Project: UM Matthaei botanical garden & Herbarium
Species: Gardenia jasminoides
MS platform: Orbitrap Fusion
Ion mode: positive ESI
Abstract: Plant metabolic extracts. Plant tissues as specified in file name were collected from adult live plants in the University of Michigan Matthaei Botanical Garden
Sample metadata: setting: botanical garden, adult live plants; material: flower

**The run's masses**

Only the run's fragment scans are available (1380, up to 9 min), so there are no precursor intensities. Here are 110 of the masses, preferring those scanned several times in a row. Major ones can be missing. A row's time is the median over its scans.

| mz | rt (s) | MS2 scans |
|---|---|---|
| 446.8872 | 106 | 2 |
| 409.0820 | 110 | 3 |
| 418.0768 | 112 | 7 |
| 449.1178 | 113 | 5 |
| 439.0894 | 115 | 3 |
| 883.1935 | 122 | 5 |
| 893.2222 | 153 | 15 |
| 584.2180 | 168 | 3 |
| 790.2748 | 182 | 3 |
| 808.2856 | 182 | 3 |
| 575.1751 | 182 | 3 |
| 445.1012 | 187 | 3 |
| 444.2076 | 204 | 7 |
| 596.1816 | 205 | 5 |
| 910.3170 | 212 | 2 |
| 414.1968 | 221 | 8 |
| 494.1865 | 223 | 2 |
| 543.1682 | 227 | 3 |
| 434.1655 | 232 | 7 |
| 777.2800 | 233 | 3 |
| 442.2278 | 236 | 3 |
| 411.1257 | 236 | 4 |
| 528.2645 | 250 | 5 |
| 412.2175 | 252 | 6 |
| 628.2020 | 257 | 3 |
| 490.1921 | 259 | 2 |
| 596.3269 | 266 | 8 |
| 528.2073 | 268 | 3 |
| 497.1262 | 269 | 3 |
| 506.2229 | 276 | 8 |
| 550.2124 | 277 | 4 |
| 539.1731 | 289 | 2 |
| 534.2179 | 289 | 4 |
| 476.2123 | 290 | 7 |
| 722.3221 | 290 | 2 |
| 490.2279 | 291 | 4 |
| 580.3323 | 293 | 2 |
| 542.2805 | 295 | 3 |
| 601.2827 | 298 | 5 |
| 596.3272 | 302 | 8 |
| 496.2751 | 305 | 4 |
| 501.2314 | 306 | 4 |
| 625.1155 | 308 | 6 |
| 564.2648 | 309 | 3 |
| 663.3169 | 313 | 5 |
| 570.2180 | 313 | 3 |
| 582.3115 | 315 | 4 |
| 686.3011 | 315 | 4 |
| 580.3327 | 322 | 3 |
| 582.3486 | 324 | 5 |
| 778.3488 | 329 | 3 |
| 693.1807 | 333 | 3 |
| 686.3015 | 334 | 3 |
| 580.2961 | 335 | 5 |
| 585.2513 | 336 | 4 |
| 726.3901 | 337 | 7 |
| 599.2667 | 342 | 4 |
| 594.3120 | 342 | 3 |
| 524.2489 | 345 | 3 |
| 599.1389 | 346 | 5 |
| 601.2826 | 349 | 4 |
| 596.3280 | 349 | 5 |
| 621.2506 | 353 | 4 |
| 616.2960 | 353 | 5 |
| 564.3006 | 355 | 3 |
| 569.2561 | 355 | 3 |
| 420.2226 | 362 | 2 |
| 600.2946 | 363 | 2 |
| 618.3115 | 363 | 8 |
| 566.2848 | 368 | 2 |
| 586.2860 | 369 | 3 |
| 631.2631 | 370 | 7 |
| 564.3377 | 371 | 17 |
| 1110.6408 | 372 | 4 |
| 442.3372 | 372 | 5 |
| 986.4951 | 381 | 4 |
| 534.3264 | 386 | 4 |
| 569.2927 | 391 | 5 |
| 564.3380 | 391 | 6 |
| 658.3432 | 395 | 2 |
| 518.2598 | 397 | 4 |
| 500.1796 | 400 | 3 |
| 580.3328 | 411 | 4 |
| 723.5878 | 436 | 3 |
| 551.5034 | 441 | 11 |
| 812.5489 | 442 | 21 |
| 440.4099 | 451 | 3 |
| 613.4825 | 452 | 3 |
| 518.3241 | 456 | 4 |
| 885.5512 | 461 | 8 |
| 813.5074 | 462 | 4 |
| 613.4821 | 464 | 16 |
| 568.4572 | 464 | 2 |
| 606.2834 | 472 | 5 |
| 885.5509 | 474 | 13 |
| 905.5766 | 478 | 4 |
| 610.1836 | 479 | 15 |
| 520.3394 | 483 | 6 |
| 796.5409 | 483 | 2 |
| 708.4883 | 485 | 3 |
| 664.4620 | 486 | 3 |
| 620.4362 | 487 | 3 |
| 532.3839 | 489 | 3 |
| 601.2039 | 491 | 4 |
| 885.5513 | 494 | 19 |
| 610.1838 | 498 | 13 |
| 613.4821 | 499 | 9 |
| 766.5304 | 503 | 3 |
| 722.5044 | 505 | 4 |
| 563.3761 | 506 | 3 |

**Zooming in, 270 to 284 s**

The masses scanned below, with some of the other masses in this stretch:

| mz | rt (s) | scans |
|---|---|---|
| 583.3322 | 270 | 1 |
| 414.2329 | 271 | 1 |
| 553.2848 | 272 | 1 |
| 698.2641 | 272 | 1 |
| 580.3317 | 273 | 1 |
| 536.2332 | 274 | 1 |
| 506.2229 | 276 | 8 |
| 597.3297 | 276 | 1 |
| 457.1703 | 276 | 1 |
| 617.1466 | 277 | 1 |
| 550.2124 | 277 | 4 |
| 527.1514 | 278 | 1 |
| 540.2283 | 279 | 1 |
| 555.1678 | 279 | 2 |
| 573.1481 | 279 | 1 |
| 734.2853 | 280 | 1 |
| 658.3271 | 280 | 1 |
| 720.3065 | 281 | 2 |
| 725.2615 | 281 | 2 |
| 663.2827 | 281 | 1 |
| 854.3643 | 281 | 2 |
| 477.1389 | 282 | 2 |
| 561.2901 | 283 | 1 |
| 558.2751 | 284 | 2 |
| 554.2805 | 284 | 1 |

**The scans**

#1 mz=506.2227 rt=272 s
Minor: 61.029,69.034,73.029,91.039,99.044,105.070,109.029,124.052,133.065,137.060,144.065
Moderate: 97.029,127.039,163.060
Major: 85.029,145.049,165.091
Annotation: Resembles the [M+NH4]+ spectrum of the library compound (C=CCc1ccc(OC2OC(COC3OC(CO)C(O)C(O)C3O)C(O)C(O)C2O)c(O)c1, m/z 492.2076); the precursor differs by +CH2. So [M+NH4]+ of C22H32O12. Likely change: one more CH2 (methylated form or homolog).
Annotated peaks: m/z 165.091 C10H13O2+; m/z 163.060 C6H11O5+; m/z 145.049 C6H9O4+; m/z 137.060 C8H9O2+; m/z 133.065 C9H9O+; m/z 127.039 C6H7O3+; m/z 109.029 C6H5O2+; m/z 105.070 C8H9+; m/z 99.044 C5H7O2+; m/z 97.029 C5H5O2+; m/z 91.039 C3H7O3+; m/z 85.029 C4H5O2+; m/z 73.029 C3H5O2+; m/z 69.034 C4H5O+; m/z 61.029 C2H5O2+

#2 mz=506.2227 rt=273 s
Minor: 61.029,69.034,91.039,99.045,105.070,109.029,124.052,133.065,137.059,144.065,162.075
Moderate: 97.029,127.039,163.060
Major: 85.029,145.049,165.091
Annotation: Level 3: related to the [M+NH4]+ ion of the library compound, C=CCc1ccc(OC2OC(COC3OC(CO)C(O)C(O)C3O)C(O)C(O)C2O)c(O)c1, with +CH2 (+14.0157 Da). So [M+NH4]+ of C22H32O12. Probably one more CH2 (methylated form or homolog); the site is not known. The link is tentative.
Annotated peaks: m/z 165.091 C10H13O2+; m/z 163.060 C6H11O5+; m/z 145.049 C6H9O4+; m/z 137.059 C8H9O2+; m/z 133.065 C9H9O+; m/z 127.039 C6H7O3+; m/z 109.029 C6H5O2+; m/z 105.070 C8H9+; m/z 99.045 C5H7O2+; m/z 97.029 C5H5O2+; m/z 91.039 C3H7O3+; m/z 85.029 C4H5O2+; m/z 69.034 C4H5O+; m/z 61.029 C2H5O2+

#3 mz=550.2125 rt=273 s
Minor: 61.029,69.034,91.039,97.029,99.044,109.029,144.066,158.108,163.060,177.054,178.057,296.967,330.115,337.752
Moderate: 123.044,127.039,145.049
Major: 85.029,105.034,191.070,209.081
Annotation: Ion C23H36NO14+, likely [M+NH4]+ of C23H32O14; structure open.
Annotated peaks: m/z 209.081 C11H13O4+; m/z 191.070 C11H11O3+; m/z 177.054 C10H9O3+; m/z 163.060 C6H11O5+; m/z 145.049 C6H9O4+; m/z 127.039 C6H7O3+; m/z 123.044 C7H7O2+; m/z 105.034 C7H5O+; m/z 97.029 C5H5O2+; m/z 85.029 C4H5O2+; m/z 69.034 C4H5O+

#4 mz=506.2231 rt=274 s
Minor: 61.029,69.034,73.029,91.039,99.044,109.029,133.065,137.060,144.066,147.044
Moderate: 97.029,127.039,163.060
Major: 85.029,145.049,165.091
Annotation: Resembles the [M+NH4]+ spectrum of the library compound (C=CCc1ccc(OC2OC(COC3OC(CO)C(O)C(O)C3O)C(O)C(O)C2O)c(O)c1, m/z 492.2076); the precursor differs by +CH2. That gives C22H32O12 ([M+NH4]+). Probably one more CH2 (methylated form or homolog); the site is not known. Treat the relationship as a lead only.
Annotated peaks: m/z 165.091 C10H13O2+; m/z 163.060 C6H11O5+; m/z 145.049 C6H9O4+; m/z 137.060 C8H9O2+; m/z 133.065 C9H9O+; m/z 127.039 C6H7O3+; m/z 109.029 C6H5O2+; m/z 99.044 C5H7O2+; m/z 97.029 C5H5O2+; m/z 91.039 C3H7O3+; m/z 85.029 C4H5O2+; m/z 73.029 C3H5O2+; m/z 69.034 C4H5O+; m/z 61.029 C2H5O2+

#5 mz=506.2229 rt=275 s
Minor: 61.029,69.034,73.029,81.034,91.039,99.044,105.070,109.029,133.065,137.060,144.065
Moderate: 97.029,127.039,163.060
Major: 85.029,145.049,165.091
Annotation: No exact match. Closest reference: a known compound, C=CCc1ccc(OC2OC(COC3OC(CO)C(O)C(O)C3O)C(O)C(O)C2O)c(O)c1 ([M+NH4]+ 492.2076), shifted by +14.0157 (+CH2). So [M+NH4]+ of C22H32O12. Probably one more CH2 (methylated form or homolog); the site is not known. The formula is firmer than the structure.
Annotated peaks: m/z 165.091 C10H13O2+; m/z 163.060 C6H11O5+; m/z 145.049 C6H9O4+; m/z 137.060 C8H9O2+; m/z 133.065 C9H9O+; m/z 127.039 C6H7O3+; m/z 109.029 C6H5O2+; m/z 105.070 C8H9+; m/z 99.044 C5H7O2+; m/z 97.029 C5H5O2+; m/z 91.039 C3H7O3+; m/z 85.029 C4H5O2+; m/z 81.034 C5H5O+; m/z 73.029 C3H5O2+; m/z 69.034 C4H5O+; m/z 61.029 C2H5O2+

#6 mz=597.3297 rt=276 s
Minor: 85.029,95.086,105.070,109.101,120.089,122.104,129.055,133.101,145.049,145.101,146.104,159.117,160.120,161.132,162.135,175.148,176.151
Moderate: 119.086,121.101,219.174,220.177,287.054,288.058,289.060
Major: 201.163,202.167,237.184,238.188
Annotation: The ion is C27H50NO13+. What was isolated is the M+1 isotope of that ion.

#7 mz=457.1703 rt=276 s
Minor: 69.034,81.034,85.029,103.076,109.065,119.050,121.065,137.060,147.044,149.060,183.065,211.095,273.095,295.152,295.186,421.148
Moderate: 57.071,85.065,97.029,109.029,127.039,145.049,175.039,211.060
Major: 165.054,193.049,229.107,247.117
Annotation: Ion C21H29O11+, likely [M+H]+ of C21H28O11; structure open.
Annotated peaks: m/z 247.117 C11H19O6+; m/z 229.107 C11H17O5+; m/z 211.060 C10H11O5+; m/z 193.049 C10H9O4+; m/z 175.039 C10H7O3+; m/z 165.054 C9H9O3+; m/z 147.044 C9H7O2+; m/z 145.049 C6H9O4+; m/z 137.060 C8H9O2+; m/z 127.039 C6H7O3+; m/z 121.065 C8H9O+; m/z 109.065 C7H9O+; m/z 109.029 C6H5O2+; m/z 103.076 C5H11O2+; m/z 97.029 C5H5O2+; m/z 85.065 C5H9O+; m/z 81.034 C5H5O+; m/z 69.034 C4H5O+; m/z 57.071 C4H9+

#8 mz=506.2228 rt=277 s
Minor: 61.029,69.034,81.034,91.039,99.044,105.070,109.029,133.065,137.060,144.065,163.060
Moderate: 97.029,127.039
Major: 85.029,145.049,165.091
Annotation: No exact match. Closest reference: Glucopyranoside, 2-hydroxy-4-(2-propen-1-yl)phenyl 6-O-beta-D-glucopyranosyl-, CC=Cc1ccc(OC2OC(COC3OC(CO)C(O)C(O)C3O)C(O)C(O)C2O)c(O)c1 ([M+NH4]+ 492.2076), shifted by +14.0157 (+CH2). That gives C22H32O12 ([M+NH4]+). Likely change: one more CH2 (methylated form or homolog). Treat the relationship as a lead only.
Annotated peaks: m/z 165.091 C10H13O2+; m/z 163.060 C6H11O5+; m/z 145.049 C6H9O4+; m/z 137.060 C8H9O2+; m/z 133.065 C9H9O+; m/z 127.039 C6H7O3+; m/z 109.029 C6H5O2+; m/z 105.070 C8H9+; m/z 99.044 C5H7O2+; m/z 97.029 C5H5O2+; m/z 91.039 C3H7O3+; m/z 85.029 C4H5O2+; m/z 81.034 C5H5O+

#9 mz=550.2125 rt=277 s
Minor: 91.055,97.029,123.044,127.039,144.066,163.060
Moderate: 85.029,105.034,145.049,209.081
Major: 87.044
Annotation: Ion C23H36NO14+, likely [M+NH4]+ of C23H32O14; structure open.
Annotated peaks: m/z 209.081 C11H13O4+; m/z 163.060 C6H11O5+; m/z 145.049 C6H9O4+; m/z 127.039 C6H7O3+; m/z 123.044 C7H7O2+; m/z 105.034 C7H5O+; m/z 97.029 C5H5O2+; m/z 91.055 C7H7+; m/z 87.044 C4H7O2+; m/z 85.029 C4H5O2+

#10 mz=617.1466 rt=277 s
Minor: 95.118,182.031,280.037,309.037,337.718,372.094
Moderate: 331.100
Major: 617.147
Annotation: The ion is C27H30NaO15+.
Annotated peaks: m/z 617.147 precursor; m/z 331.100 C12H20NaO9+; m/z 309.037 C15H10NaO6+

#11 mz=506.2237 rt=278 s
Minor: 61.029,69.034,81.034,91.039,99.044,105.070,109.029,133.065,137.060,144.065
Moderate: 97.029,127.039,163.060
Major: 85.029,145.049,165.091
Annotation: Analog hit: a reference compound | C=CCc1ccc(OC2OC(COC3OC(CO)C(O)C(O)C3O)C(O)C(O)C2O)c(O)c1 | [M+NH4]+ | delta +14.0157 | +CH2. So [M+NH4]+ of C22H32O12. Reads as one more CH2 (methylated form or homolog). The scaffold is a hypothesis.
Annotated peaks: m/z 165.091 C10H13O2+; m/z 163.060 C6H11O5+; m/z 145.049 C6H9O4+; m/z 137.060 C8H9O2+; m/z 133.065 C9H9O+; m/z 127.039 C6H7O3+; m/z 109.029 C6H5O2+; m/z 105.070 C8H9+; m/z 99.044 C5H7O2+; m/z 97.029 C5H5O2+; m/z 91.039 C3H7O3+; m/z 85.029 C4H5O2+; m/z 81.034 C5H5O+; m/z 69.034 C4H5O+; m/z 61.029 C2H5O2+

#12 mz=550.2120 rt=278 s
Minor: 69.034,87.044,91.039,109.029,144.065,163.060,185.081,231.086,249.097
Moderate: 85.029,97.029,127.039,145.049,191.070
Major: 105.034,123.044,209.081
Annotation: Ion C23H36NO14+, likely [M+NH4]+ of C23H32O14; structure open.
Annotated peaks: m/z 231.086 C10H15O6+; m/z 209.081 C11H13O4+; m/z 191.070 C11H11O3+; m/z 163.060 C6H11O5+; m/z 145.049 C6H9O4+; m/z 127.039 C6H7O3+; m/z 123.044 C7H7O2+; m/z 105.034 C7H5O+; m/z 97.029 C5H5O2+; m/z 87.044 C4H7O2+; m/z 85.029 C4H5O2+; m/z 69.034 C4H5O+

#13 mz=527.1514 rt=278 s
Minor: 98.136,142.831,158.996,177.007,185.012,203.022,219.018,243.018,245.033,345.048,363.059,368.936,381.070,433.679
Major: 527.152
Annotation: Elutes with scan 1, and the two masses fit one molecule, C22H32O12, as [M+NH4]+ there and [M+K]+ here. That would make the ion C22H32KO12+.

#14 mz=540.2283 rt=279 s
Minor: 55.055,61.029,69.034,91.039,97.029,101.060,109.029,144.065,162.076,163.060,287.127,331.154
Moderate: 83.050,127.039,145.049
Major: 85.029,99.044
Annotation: Ion C22H38NO14+, likely [M+NH4]+ of C22H34O14; structure open.
Annotated peaks: m/z 331.154 C19H23O5+; m/z 163.060 C6H11O5+; m/z 145.049 C6H9O4+; m/z 127.039 C6H7O3+; m/z 101.060 C5H9O2+; m/z 99.044 C5H7O2+; m/z 97.029 C5H5O2+; m/z 85.029 C4H5O2+; m/z 83.050 C5H7O+

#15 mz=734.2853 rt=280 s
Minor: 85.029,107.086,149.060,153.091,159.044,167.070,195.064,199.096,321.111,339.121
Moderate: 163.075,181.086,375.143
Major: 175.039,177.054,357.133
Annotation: Ion formula probably C32H48NO18+.
Annotated peaks: m/z 375.143 C20H23O7+; m/z 357.133 C20H21O6+; m/z 199.096 C10H15O4+; m/z 195.064 C10H11O4+; m/z 181.086 C10H13O3+; m/z 177.054 C10H9O3+; m/z 175.039 C10H7O3+; m/z 163.075 C10H11O2+; m/z 159.044 C10H7O2+; m/z 149.060 C9H9O2+

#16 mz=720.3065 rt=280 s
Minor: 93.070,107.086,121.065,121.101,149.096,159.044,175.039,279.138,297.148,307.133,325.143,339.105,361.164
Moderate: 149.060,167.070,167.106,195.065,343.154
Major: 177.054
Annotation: Ion C32H50NO17+, likely [M+NH4]+ of C32H46O17; structure open.
Annotated peaks: m/z 343.154 C20H23O5+; m/z 325.143 C20H21O4+; m/z 297.148 C19H21O3+; m/z 195.065 C10H11O4+; m/z 177.054 C10H9O3+; m/z 167.106 C10H15O2+; m/z 167.070 C9H11O3+; m/z 149.096 C10H13O+; m/z 149.060 C9H9O2+; m/z 121.101 C9H13+; m/z 93.070 C7H9+

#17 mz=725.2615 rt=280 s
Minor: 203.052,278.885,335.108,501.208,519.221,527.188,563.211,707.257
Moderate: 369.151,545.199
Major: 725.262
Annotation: Appears at about the same time as scan 16, and the two masses fit one molecule, C32H46O17, as [M+NH4]+ there and [M+Na]+ here. That would make the ion C32H46NaO17+.
Annotated peaks: m/z 725.262 precursor; m/z 563.211 C26H36NaO12+; m/z 545.199 C26H34NaO11+; m/z 527.188 C26H32NaO10+; m/z 501.208 C25H34NaO9+; m/z 369.151 C16H26NaO8+; m/z 203.052 C6H12NaO6+

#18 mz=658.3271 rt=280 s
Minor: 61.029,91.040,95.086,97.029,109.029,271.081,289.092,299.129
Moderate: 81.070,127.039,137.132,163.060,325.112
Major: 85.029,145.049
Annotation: Ion C28H52NO16+, likely [M+NH4]+ of C28H48O16; structure open.
Annotated peaks: m/z 325.112 C12H21O10+; m/z 289.092 C12H17O8+; m/z 163.060 C6H11O5+; m/z 145.049 C6H9O4+; m/z 137.132 C10H17+; m/z 127.039 C6H7O3+; m/z 109.029 C6H5O2+; m/z 97.029 C5H5O2+; m/z 91.040 C3H7O3+; m/z 85.029 C4H5O2+; m/z 81.070 C6H9+

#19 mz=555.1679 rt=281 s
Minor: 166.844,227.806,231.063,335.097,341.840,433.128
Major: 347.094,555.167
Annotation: Appears at about the same time as scan 3, and together they fit one molecule, C23H32O14, as [M+NH4]+ there and [M+Na]+ here. So this ion is probably C23H32NaO14+.
Annotated peaks: m/z 555.167 precursor; m/z 347.094 C12H20NaO10+; m/z 335.097 C13H19O10+; m/z 231.063 C11H12NaO4+

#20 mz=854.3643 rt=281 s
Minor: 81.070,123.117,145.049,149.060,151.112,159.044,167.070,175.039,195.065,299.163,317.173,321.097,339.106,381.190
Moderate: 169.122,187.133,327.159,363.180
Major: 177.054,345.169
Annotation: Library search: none. No confident formula. Fragments with one fitting formula: 169.122 C10H17O2+, 123.117 C9H15+.

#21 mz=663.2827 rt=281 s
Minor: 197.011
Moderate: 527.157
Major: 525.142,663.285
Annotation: Elutes with scan 18, and together they fit one molecule, C28H48O16, as [M+NH4]+ there and [M+Na]+ here. That would make the ion C28H48NaO16+.
Annotated peaks: m/z 663.285 precursor; m/z 527.157 C18H32NaO16+; m/z 525.142 C18H30NaO16+

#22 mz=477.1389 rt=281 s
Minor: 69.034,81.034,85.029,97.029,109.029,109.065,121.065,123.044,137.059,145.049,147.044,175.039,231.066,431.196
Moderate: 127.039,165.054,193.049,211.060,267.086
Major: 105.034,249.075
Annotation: Ion C23H25O11+, likely [M+H]+ of C23H24O11; structure open. Class: Prenol lipids.
Annotated peaks: m/z 267.086 C13H15O6+; m/z 249.075 C13H13O5+; m/z 211.060 C10H11O5+; m/z 193.049 C10H9O4+; m/z 175.039 C10H7O3+; m/z 165.054 C9H9O3+; m/z 145.049 C6H9O4+; m/z 127.039 C6H7O3+; m/z 123.044 C7H7O2+; m/z 121.065 C8H9O+; m/z 109.029 C6H5O2+; m/z 105.034 C7H5O+; m/z 97.029 C5H5O2+; m/z 81.034 C5H5O+

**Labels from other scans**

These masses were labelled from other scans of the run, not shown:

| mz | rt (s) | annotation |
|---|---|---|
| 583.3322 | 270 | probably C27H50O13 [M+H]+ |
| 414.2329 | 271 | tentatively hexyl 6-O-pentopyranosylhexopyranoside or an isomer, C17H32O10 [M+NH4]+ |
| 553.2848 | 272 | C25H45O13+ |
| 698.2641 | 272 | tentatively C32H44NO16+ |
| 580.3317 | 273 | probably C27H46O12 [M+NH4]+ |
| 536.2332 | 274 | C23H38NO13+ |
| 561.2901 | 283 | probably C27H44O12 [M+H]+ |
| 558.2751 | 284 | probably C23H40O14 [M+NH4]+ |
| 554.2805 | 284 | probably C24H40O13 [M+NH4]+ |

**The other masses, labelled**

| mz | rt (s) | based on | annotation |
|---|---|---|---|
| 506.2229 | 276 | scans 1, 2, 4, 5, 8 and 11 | probably C22H32O12 [M+NH4]+ |
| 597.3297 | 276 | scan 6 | perhaps an isotope peak of C27H50NO13+ |
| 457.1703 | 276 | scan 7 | probably C21H28O11 [M+H]+ |
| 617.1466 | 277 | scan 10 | C27H30NaO15+ |
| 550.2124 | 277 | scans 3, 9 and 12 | probably C23H32O14 [M+NH4]+ |
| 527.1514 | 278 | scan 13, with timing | probably [M+K]+ of the molecule that gives 506.2229 (C22H32O12) |
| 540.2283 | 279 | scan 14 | probably C22H34O14 [M+NH4]+ |
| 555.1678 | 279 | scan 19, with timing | probably [M+Na]+ of the molecule that gives 550.2124 (C23H32O14) |
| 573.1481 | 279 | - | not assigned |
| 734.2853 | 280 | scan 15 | tentatively C32H48NO18+ |
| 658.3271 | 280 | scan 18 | probably C28H48O16 [M+NH4]+ |
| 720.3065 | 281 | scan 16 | probably C32H46O17 [M+NH4]+ |
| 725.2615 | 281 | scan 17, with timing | probably [M+Na]+ of the molecule that gives 720.3065 (C32H46O17) |
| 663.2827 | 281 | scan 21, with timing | probably [M+Na]+ of the molecule that gives 658.3271 (C28H48O16) |
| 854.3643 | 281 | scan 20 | not assigned |
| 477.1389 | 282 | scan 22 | probably C23H24O11 [M+H]+ |

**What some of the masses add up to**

- At 276 s, 2 masses probably come from one molecule, C22H32O12: 506.2229 [M+NH4]+ and 527.1514 [M+K]+.
- At 277 s, 2 masses probably come from one molecule, C23H32O14: 550.2124 [M+NH4]+ and 555.1678 [M+Na]+.
- At 280 s, 2 masses probably come from one molecule, C28H48O16: 658.3271 [M+NH4]+ and 663.2827 [M+Na]+.
- At 281 s, 2 masses probably come from one molecule, C32H46O17: 720.3065 [M+NH4]+ and 725.2615 [M+Na]+.